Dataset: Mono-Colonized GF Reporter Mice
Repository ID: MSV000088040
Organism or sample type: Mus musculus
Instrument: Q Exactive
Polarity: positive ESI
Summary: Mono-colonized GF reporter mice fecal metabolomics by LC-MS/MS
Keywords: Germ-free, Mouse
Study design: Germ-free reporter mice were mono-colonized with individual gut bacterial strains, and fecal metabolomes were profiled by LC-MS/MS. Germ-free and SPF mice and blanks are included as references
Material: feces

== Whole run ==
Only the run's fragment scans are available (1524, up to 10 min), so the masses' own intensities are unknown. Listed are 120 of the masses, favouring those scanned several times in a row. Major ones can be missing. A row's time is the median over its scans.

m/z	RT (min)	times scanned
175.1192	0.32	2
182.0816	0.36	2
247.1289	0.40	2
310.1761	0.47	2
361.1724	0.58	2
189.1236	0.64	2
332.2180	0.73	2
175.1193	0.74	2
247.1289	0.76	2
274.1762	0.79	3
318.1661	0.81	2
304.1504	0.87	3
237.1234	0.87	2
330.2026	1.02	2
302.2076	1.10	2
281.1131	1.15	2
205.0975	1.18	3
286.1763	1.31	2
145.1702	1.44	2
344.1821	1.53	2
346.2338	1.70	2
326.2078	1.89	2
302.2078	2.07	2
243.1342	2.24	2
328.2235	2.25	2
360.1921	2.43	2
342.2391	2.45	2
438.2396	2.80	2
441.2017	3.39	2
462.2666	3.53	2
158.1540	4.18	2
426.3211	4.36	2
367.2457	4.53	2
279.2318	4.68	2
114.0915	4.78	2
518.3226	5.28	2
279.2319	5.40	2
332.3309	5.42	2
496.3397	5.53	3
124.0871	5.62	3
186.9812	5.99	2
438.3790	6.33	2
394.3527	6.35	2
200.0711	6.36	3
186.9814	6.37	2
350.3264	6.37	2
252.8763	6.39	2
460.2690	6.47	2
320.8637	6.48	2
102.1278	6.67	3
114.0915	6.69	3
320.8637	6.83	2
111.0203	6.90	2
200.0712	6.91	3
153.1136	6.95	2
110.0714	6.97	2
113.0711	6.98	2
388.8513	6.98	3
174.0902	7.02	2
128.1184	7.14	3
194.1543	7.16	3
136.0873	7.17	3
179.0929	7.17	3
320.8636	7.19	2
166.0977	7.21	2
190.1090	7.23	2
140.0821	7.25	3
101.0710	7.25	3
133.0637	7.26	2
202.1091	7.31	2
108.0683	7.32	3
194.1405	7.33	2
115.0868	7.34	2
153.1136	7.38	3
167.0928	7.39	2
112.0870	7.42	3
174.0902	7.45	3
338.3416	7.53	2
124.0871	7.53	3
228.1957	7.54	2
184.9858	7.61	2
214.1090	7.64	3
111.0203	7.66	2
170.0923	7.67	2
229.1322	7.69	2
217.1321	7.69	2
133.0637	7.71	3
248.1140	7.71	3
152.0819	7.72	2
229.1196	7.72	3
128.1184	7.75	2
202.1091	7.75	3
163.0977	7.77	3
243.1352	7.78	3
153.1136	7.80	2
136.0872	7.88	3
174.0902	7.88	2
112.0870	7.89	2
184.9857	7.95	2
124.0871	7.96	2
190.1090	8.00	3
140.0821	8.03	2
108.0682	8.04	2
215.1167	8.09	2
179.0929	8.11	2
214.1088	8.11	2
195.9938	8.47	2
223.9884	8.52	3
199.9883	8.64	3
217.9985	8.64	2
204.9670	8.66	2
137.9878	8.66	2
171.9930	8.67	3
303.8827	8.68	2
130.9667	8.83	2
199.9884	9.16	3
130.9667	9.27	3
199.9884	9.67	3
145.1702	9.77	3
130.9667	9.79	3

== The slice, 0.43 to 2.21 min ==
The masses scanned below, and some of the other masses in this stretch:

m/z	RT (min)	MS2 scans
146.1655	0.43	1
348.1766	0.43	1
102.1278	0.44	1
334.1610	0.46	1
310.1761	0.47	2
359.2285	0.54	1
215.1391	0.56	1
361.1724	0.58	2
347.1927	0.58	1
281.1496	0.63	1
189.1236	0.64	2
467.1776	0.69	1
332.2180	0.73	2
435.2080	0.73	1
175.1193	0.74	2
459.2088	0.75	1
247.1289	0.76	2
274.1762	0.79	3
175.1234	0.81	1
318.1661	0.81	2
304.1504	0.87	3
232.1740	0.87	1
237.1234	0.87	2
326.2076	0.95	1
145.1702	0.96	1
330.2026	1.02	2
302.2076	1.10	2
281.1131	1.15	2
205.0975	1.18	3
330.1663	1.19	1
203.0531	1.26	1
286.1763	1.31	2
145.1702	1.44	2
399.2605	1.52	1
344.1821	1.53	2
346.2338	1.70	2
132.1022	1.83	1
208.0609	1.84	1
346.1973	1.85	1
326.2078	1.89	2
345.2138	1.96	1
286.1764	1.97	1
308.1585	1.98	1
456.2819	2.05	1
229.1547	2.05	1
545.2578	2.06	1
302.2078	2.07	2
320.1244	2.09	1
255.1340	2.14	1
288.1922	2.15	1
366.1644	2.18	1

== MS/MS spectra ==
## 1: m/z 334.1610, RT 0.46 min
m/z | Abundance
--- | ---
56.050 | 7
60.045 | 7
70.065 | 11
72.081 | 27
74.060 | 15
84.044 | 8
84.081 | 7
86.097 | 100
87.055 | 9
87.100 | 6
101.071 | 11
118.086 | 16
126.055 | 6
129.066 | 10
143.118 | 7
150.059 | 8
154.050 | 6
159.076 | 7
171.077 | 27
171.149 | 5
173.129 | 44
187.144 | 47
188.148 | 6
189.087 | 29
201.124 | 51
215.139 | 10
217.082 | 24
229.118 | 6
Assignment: Ion C13H24N3O7+, likely [M+H]+ of C13H23N3O7; structure open. (p = 0.95).
Annotated peaks:
  56.050 = C3H6N+
  60.045 = C2H6NO+
  70.065 = C4H8N+
  72.081 = C4H10N+
  74.060 = C3H8NO+
  84.044 = C4H6NO+
  84.081 = C5H10N+
  86.097 = C5H12N+
  87.055 = C3H7N2O+
  101.071 = C4H9N2O+
  118.086 = C5H12NO2+
  126.055 = C6H8NO2+
  129.066 = C5H9N2O2+
  143.118 = C7H15N2O+
  154.050 = C7H8NO3+
  159.076 = C6H11N2O3+
  171.077 = C7H11N2O3+
  171.149 = C9H19N2O+
  173.129 = C8H17N2O2+
  187.144 = C9H19N2O2+
  189.087 = C7H13N2O4+
  201.124 = C9H17N2O3+
  215.139 = C10H19N2O3+
  217.082 = C8H13N2O5+
  229.118 = C10H17N2O4+
Ranked candidates for C13H23N3O7 [M+H]+:
  0.11 Ser-Leu-Asp, CC(C)CC(NC(=O)C(N)CO)C(=O)NC(CC(=O)O)C(=O)O
  0.03 Ser-Ile-Asp, CCC(C)C(NC(=O)C(N)CO)C(=O)NC(CC(=O)O)C(=O)O
  0.86 something else

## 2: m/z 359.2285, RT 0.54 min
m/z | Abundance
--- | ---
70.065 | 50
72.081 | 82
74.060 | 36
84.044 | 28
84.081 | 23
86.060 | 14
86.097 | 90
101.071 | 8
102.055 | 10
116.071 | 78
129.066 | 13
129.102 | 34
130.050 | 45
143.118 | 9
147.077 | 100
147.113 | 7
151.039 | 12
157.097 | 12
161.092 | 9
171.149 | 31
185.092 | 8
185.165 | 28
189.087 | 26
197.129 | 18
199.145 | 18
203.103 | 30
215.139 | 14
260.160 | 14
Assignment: [M+H]+ of C16H30N4O5; a weak lead is Leu-Val-Gln, CC(C)CC(N)C(=O)NC(C(=O)NC(CCC(N)=O)C(=O)O)C(C)C or something close to it. (p = 0.51).
Annotated peaks:
  70.065 = C4H8N+
  72.081 = C4H10N+
  74.060 = C3H8NO+
  84.044 = C4H6NO+
  84.081 = C5H10N+
  86.060 = C4H8NO+
  86.097 = C5H12N+
  101.071 = C4H9N2O+
  102.055 = C4H8NO2+
  116.071 = C5H10NO2+
  129.066 = C5H9N2O2+
  129.102 = C6H13N2O+
  130.050 = C5H8NO3+
  143.118 = C7H15N2O+
  147.077 = C5H11N2O3+
  147.113 = C6H15N2O2+
  151.039 = C8H7O3+
  157.097 = C7H13N2O2+
  161.092 = C6H13N2O3+
  171.149 = C9H19N2O+
  185.092 = C8H13N2O3+
  185.165 = C10H21N2O+
  189.087 = C7H13N2O4+
  197.129 = C10H17N2O2+
  199.145 = C10H19N2O2+
  203.103 = C8H15N2O4+
  215.139 = C10H19N2O3+
  260.160 = C11H22N3O4+ (loss of C5H9NO)

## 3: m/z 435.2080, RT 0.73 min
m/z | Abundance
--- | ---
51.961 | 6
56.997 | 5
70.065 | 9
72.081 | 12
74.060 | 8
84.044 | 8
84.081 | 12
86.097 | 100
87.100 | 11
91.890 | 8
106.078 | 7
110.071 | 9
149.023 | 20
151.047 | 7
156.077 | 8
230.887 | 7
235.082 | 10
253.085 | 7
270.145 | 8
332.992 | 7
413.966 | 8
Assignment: Small ions: 156.077 C6H10N3O2+, 110.071 C5H8N3+, 86.097 C5H12N+, 84.081 C5H10N+, 84.044 C4H6NO+, 74.060 C3H8NO+, 72.081 C4H10N+, 70.065 C4H8N+. Possible markers: 86.097 (leucine or isoleucine immonium). Formula candidates: C17H31N4O9+, score 0.09. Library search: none.

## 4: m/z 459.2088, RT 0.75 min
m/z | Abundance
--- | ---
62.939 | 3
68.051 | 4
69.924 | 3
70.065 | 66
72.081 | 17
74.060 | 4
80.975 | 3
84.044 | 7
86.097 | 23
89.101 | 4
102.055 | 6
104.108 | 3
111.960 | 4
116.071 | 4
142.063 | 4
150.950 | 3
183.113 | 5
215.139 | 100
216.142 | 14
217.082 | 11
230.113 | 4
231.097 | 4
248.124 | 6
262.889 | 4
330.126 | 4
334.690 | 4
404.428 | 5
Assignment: Ion C19H31N4O9+, likely [M+H]+ of C19H30N4O9; structure open. (p = 0.89).
Annotated peaks:
  70.065 = C4H8N+
  72.081 = C4H10N+
  74.060 = C3H8NO+
  84.044 = C4H6NO+
  86.097 = C5H12N+
  102.055 = C4H8NO2+
  116.071 = C5H10NO2+
  183.113 = C9H15N2O2+
  215.139 = C10H19N2O3+
  217.082 = C8H13N2O5+
  230.113 = C9H16N3O4+
  248.124 = C9H18N3O5+
Ranked candidates for C19H30N4O9 [M+H]+:
  0.12 CC(C)C(NC(=O)C1CCCN1C(=O)C(CCC(=O)O)NC(=O)C(N)CC(=O)O)C(=O)O (in silico)
  0.05 CC(C)C(NC(=O)C1CCCN1C(=O)C(CC(=O)O)NC(=O)C(N)CCC(=O)O)C(=O)O (in silico)
  0.83 something else

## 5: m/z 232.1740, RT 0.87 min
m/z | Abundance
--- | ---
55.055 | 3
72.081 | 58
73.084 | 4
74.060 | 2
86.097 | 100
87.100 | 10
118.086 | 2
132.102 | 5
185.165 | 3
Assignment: [M+H]+ of C11H22N2O3; a weak lead is ValylIsoleucine, CCC(C)C(NC(=O)C(N)C(C)C)C(=O)O or something close to it. What was isolated is the M+1 isotope of that ion. (p = 0.51)

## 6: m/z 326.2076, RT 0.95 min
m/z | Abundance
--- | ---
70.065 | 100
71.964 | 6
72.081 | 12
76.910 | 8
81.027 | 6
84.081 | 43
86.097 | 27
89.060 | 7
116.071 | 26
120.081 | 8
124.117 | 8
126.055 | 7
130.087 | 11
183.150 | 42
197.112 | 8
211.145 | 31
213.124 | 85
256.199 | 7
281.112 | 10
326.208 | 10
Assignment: [M+H]+ of C16H27N3O4; a weak lead is Ile-Pro-Pro, CCC(C)C(N)C(=O)N1CCCC1C(=O)N1CCCC1C(=O)O or something close to it. (p = 0.55).
Annotated peaks:
  70.065 = C4H8N+
  72.081 = C4H10N+
  84.081 = C5H10N+
  86.097 = C5H12N+
  116.071 = C5H10NO2+
  120.081 = C8H10N+
  126.055 = C6H8NO2+
  130.087 = C6H12NO2+
  183.150 = C10H19N2O+
  211.145 = C11H19N2O2+
  213.124 = C10H17N2O3+
  326.208 = C16H28N3O4+ (precursor)

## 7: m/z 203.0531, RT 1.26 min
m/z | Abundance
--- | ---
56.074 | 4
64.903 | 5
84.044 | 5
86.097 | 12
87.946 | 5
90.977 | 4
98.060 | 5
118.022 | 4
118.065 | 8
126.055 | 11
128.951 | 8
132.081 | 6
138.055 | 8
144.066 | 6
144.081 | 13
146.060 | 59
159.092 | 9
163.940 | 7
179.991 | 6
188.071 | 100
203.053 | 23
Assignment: Probably not a sample metabolite as such: calcium adduct ion, CaC6H15N2OS+. (p = 0.57)

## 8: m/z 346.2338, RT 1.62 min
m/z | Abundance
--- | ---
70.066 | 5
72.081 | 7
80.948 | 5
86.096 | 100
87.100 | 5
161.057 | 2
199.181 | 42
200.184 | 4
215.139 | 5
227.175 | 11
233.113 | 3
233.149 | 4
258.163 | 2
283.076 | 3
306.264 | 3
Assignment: [M+H]+ of C16H31N3O5; a weak lead is Leu-Leu-Thr, CC(C)CC(N)C(=O)NC(CC(C)C)C(=O)NC(C(=O)O)C(C)O or something close to it. (p = 0.50).
Annotated peaks:
  70.066 = C4H8N+
  72.081 = C4H10N+
  86.096 = C5H12N+
  199.181 = C11H23N2O+
  215.139 = C10H19N2O3+
  227.175 = C12H23N2O2+
  233.149 = C10H21N2O4+

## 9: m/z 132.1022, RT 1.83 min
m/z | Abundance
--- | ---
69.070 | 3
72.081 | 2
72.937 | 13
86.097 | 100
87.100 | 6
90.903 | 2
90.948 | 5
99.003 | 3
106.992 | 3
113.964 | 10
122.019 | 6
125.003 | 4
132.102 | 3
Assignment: Ion C6H14NO2+, likely [M+H]+ of C6H13NO2; structure open. (p = 0.99). Likely class: Carboxylic acids and derivatives.
Annotated peaks:
  86.097 = C5H12N+ (loss of CH2O2)
  132.102 = C6H14NO2+ (precursor)
Ranked candidates for C6H13NO2 [M+H]+:
  0.29 Leucine, CC(C)CC(N)C(=O)O
  0.12 Isoleucine, CCC(C)C(N)C(=O)O
  0.05 Norleucine, CCCCC(N)C(=O)O
  0.54 something else

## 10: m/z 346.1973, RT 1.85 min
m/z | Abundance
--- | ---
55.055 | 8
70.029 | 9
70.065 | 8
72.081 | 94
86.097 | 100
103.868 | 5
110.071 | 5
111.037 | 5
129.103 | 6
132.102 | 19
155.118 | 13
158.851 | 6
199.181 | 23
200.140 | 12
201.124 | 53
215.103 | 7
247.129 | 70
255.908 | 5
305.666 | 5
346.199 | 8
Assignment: Ion C15H28N3O6+, likely [M+H]+ of C15H27N3O6; structure open. (p = 0.95).
Annotated peaks:
  55.055 = C4H7+
  70.029 = C3H4NO+
  70.065 = C4H8N+
  72.081 = C4H10N+
  86.097 = C5H12N+
  110.071 = C5H8N3+
  129.103 = C6H13N2O+
  132.102 = C6H14NO2+
  155.118 = C8H15N2O+
  199.181 = C11H23N2O+
  200.140 = C9H18N3O2+
  201.124 = C9H17N2O3+
  215.103 = C9H15N2O4+
  247.129 = C10H19N2O5+ (loss of C5H9NO)
  346.199 = C15H28N3O6+ (precursor)
Ranked candidates for C15H27N3O6 [M+H]+:
  0.07 Val-Asp-Ile, CCC(C)C(NC(=O)C(CC(=O)O)NC(=O)C(N)C(C)C)C(=O)O
  0.06 Val-Asp-Leu, CC(C)CC(NC(=O)C(CC(=O)O)NC(=O)C(N)C(C)C)C(=O)O
  0.87 something else

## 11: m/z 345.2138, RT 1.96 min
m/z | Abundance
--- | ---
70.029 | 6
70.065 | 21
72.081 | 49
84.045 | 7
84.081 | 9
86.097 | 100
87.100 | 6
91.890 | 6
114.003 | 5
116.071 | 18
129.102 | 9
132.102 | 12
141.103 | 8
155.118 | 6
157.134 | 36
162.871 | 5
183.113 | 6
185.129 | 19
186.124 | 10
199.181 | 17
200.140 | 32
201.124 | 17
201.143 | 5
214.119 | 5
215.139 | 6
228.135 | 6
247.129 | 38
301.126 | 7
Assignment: Ion C15H29N4O5+, likely [M+H]+ of C15H28N4O5; structure open. (p = 0.89).
Annotated peaks:
  70.029 = C3H4NO+
  70.065 = C4H8N+
  72.081 = C4H10N+
  84.045 = C4H6NO+
  84.081 = C5H10N+
  86.097 = C5H12N+
  116.071 = C5H10NO2+
  129.102 = C6H13N2O+
  132.102 = C6H14NO2+
  141.103 = C7H13N2O+
  155.118 = C8H15N2O+
  157.134 = C8H17N2O+
  183.113 = C9H15N2O2+
  185.129 = C9H17N2O2+
  186.124 = C8H16N3O2+
  199.181 = C11H23N2O+
  200.140 = C9H18N3O2+
  201.124 = C9H17N2O3+
  214.119 = C9H16N3O3+
  215.139 = C10H19N2O3+
  228.135 = C10H18N3O3+
  247.129 = C10H19N2O5+ (loss of C5H10N2)

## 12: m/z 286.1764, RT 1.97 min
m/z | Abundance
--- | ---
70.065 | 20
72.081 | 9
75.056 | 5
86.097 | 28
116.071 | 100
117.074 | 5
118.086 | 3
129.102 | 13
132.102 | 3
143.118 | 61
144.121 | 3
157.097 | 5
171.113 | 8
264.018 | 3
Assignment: [M+H]+ of C13H23N3O4; a weak lead is Ala-Val-Pro, CC(N)C(=O)NC(C(=O)N1CCCC1C(=O)O)C(C)C or something close to it. (p = 0.51).
Annotated peaks:
  70.065 = C4H8N+
  72.081 = C4H10N+
  75.056 = C2H7N2O+
  86.097 = C5H12N+
  116.071 = C5H10NO2+
  129.102 = C6H13N2O+
  143.118 = C7H15N2O+
  157.097 = C7H13N2O2+
  171.113 = C8H15N2O2+

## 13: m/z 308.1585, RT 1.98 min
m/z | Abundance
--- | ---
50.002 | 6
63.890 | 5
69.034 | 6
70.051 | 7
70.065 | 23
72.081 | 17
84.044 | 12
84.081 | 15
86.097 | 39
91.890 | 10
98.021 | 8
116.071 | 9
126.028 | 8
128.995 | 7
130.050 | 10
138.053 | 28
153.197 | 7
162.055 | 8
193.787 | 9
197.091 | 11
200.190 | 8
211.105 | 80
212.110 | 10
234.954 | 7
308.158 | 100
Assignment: Appears at about the same time as scan 12, and together they fit one molecule, C13H23N3O4, as [M+H]+ there and [M+Na]+ here. So this ion is probably C13H23N3NaO4+.
Annotated peaks:
  50.002 = C3N+
  69.034 = C4H5O+
  70.065 = C4H8N+
  72.081 = C4H10N+
  84.044 = C4H6NO+
  84.081 = C5H10N+
  86.097 = C5H12N+
  98.021 = C2H5NNaO2+
  116.071 = C5H10NO2+
  130.050 = C5H8NO3+
  138.053 = C5H9NNaO2+
  162.055 = C9H8NO2+
  197.091 = C7H14N2NaO3+
  211.105 = C8H16N2NaO3+ (loss of C5H7NO)
  308.158 = C13H23N3NaO4+ (precursor)

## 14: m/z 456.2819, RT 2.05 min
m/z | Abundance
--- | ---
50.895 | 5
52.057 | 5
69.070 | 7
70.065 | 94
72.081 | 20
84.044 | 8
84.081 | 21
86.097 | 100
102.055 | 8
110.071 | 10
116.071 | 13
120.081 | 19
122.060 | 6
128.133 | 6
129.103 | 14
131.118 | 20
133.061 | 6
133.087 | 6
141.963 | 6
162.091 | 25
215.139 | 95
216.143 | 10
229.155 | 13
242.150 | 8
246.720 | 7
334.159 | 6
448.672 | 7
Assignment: Ion C21H38N5O6+, likely [M+H]+ of C21H37N5O6; structure open. (p = 0.96). Likely class: Polypeptides.
Annotated peaks:
  69.070 = C5H9+
  70.065 = C4H8N+
  72.081 = C4H10N+
  84.044 = C4H6NO+
  84.081 = C5H10N+
  86.097 = C5H12N+
  102.055 = C4H8NO2+
  110.071 = C5H8N3+
  116.071 = C5H10NO2+
  120.081 = C8H10N+
  122.060 = C7H8NO+
  129.103 = C6H13N2O+
  131.118 = C6H15N2O+
  133.061 = C4H9N2O3+
  162.091 = C10H12NO+
  215.139 = C10H19N2O3+
  229.155 = C11H21N2O3+
  242.150 = C11H20N3O3+
Ranked candidates for C21H37N5O6 [M+H]+:
  0.18 CCC(C)C(N)C(=O)NC(CCC(N)=O)C(=O)N1CCCC1C(=O)NC(C(=O)O)C(C)C (in silico)
  0.82 something else

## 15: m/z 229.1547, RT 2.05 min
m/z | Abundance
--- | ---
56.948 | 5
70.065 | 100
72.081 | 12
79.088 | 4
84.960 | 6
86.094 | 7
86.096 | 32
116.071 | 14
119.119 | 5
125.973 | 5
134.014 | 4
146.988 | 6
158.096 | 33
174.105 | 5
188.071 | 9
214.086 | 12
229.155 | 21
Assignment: Ion C11H21N2O3+, likely [M+H]+ of C11H20N2O3; structure open. (p = 0.91).
Annotated peaks:
  70.065 = C4H8N+
  72.081 = C4H10N+
  86.096 = C5H12N+
  116.071 = C5H10NO2+
  119.119 = C5H15N2O+
  158.096 = C11H12N+
  229.155 = C11H21N2O3+ (precursor)
Ranked candidates for C11H20N2O3 [M+H]+:
  0.13 Pro-ile, CCC(C)C(NC(=O)C1CCCN1)C(=O)O
  0.87 something else

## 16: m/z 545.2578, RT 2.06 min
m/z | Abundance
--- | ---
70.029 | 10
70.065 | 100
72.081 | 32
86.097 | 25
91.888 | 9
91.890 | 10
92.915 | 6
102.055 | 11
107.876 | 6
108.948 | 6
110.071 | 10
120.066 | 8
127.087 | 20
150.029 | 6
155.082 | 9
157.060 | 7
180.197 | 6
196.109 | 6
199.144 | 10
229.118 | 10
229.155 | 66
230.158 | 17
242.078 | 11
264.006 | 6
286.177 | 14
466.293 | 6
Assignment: Best ion formula, uncertain: C22H37N6O10+. (p = 0.66).
Annotated peaks:
  70.029 = C3H4NO+
  70.065 = C4H8N+
  72.081 = C4H10N+
  86.097 = C5H12N+
  102.055 = C4H8NO2+
  110.071 = C5H8N3+
  120.066 = C4H10NO3+
  127.087 = C6H11N2O+
  155.082 = C7H11N2O2+
  157.060 = C6H9N2O3+
  196.109 = C9H14N3O2+
  199.144 = C10H19N2O2+
  229.118 = C10H17N2O4+
  229.155 = C11H21N2O3+
  242.078 = C9H12N3O5+
  286.177 = C13H24N3O4+

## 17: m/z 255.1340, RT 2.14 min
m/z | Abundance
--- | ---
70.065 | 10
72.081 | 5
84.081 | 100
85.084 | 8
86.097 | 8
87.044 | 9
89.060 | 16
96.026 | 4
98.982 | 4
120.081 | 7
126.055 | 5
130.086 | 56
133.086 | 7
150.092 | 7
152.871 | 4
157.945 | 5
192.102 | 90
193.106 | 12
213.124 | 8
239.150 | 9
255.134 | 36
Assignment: Ion C12H19N2O4+, likely [M+H]+ of C12H18N2O4; structure open. (p = 0.96).
Annotated peaks:
  70.065 = C4H8N+
  72.081 = C4H10N+
  84.081 = C5H10N+
  86.097 = C5H12N+
  87.044 = C4H7O2+
  89.060 = C4H9O2+
  120.081 = C8H10N+
  126.055 = C6H8NO2+
  130.086 = C6H12NO2+
  133.086 = C6H13O3+
  150.092 = C9H12NO+
  192.102 = C11H14NO2+ (loss of CH5NO2)
  213.124 = C10H17N2O3+ (loss of C2H2O)
  255.134 = C12H19N2O4+ (precursor)
Ranked candidates for C12H18N2O4 [M+H]+:
  0.27 Pyridosine, Cc1cc(=O)c(O)cn1CCCCC(N)C(=O)O
  0.03 6-(2-acetyl-3-hydroxypyrrol-1-yl)-2-aminohexanoic acid, CC(=O)c1c(O)ccn1CCCCC(N)C(=O)O
  0.70 something else

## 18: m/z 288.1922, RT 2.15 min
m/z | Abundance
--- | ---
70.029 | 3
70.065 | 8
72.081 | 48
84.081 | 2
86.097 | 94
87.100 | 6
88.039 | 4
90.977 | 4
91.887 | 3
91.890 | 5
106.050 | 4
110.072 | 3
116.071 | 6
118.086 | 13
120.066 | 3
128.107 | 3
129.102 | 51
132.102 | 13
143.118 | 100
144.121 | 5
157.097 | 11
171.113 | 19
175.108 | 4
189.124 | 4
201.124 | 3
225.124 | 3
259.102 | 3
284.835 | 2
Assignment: Ion C13H26N3O4+, likely [M+H]+ of C13H25N3O4; structure open. (p = 0.98).
Annotated peaks:
  70.065 = C4H8N+
  72.081 = C4H10N+
  86.097 = C5H12N+
  116.071 = C5H10NO2+
  118.086 = C5H12NO2+
  129.102 = C6H13N2O+
  132.102 = C6H14NO2+
  143.118 = C7H15N2O+
  157.097 = C7H13N2O2+
  171.113 = C8H15N2O2+
  189.124 = C8H17N2O3+ (loss of C5H9NO)
Ranked candidates for C13H25N3O4 [M+H]+:
  0.23 Gly-Ile-Val, CCC(C)C(NC(=O)CN)C(=O)NC(C(=O)O)C(C)C
  0.07 Gly-Leu-Val, CC(C)CC(NC(=O)CN)C(=O)NC(C(=O)O)C(C)C
  0.70 something else

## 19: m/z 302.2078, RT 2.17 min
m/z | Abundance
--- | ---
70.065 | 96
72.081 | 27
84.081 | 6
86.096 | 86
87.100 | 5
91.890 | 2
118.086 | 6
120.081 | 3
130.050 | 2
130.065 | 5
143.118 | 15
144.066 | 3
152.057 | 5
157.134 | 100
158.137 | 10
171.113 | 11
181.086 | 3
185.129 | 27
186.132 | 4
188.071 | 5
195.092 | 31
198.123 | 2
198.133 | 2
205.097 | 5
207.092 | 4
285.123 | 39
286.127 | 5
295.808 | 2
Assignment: Ion C14H28N3O4+, likely [M+H]+ of C14H27N3O4; structure open. (p = 0.95).
Annotated peaks:
  70.065 = C4H8N+
  72.081 = C4H10N+
  84.081 = C5H10N+
  86.096 = C5H12N+
  118.086 = C5H12NO2+
  130.065 = C9H8N+
  143.118 = C7H15N2O+
  157.134 = C8H17N2O+
  171.113 = C8H15N2O2+
  185.129 = C9H17N2O2+

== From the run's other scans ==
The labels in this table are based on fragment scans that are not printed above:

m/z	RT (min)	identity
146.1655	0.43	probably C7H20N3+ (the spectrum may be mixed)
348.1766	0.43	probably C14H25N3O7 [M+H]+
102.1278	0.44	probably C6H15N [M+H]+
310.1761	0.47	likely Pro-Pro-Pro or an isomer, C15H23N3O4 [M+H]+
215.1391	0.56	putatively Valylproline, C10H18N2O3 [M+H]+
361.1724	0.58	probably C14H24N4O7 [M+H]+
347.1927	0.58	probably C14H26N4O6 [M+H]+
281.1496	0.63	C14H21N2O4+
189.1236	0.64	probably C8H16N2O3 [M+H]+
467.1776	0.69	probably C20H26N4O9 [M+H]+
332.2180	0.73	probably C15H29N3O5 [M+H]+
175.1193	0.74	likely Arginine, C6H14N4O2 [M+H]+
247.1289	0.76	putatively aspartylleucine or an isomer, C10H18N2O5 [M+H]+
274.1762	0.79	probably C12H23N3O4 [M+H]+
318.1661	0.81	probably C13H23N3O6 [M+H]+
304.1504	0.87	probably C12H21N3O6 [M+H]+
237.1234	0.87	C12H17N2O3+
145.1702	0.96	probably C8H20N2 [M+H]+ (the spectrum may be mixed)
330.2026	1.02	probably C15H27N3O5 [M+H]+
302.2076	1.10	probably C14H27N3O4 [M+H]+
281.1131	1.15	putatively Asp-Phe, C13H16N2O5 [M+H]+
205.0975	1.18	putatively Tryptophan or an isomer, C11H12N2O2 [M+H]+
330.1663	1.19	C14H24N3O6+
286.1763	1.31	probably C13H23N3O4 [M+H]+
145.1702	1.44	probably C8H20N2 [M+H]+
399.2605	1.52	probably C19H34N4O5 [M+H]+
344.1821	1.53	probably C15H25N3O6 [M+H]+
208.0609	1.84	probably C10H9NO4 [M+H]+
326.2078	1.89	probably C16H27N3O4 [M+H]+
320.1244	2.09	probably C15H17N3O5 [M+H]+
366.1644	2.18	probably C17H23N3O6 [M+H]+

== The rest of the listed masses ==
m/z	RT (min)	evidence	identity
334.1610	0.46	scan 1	probably C13H23N3O7 [M+H]+
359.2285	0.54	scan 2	tentatively Leu-Val-Gln or an isomer, C16H30N4O5 [M+H]+
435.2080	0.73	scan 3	unlabelled
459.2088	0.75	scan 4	probably C19H30N4O9 [M+H]+
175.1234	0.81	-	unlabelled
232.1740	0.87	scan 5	perhaps an isotope peak of C11H23N2O3+
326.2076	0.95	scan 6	tentatively Ile-Pro-Pro or an isomer, C16H27N3O4 [M+H]+
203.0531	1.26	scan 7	probably a calcium adduct ion
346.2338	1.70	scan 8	tentatively Leu-Leu-Thr or an isomer, C16H31N3O5 [M+H]+
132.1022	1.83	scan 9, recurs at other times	probably C6H13NO2 [M+H]+ (perhaps background, or a peak's tail)
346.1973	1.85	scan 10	probably C15H27N3O6 [M+H]+
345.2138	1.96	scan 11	probably C15H28N4O5 [M+H]+
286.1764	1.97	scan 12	tentatively Ala-Val-Pro or an isomer, C13H23N3O4 [M+H]+
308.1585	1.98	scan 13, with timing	probably [M+Na]+ of the molecule that gives 286.1764 (tentatively Ala-Val-Pro or an isomer)
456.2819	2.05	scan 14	probably C21H37N5O6 [M+H]+
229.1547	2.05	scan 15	probably C11H20N2O3 [M+H]+
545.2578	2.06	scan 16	tentatively C22H37N6O10+
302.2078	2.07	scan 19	probably C14H27N3O4 [M+H]+
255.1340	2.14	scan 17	probably C12H18N2O4 [M+H]+
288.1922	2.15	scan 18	probably C13H25N3O4 [M+H]+

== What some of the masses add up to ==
- At 1.97 min, 2 masses probably come from one molecule, tentatively Ala-Val-Pro or an isomer (C13H23N3O4): 286.1764 [M+H]+ and 308.1585 [M+Na]+.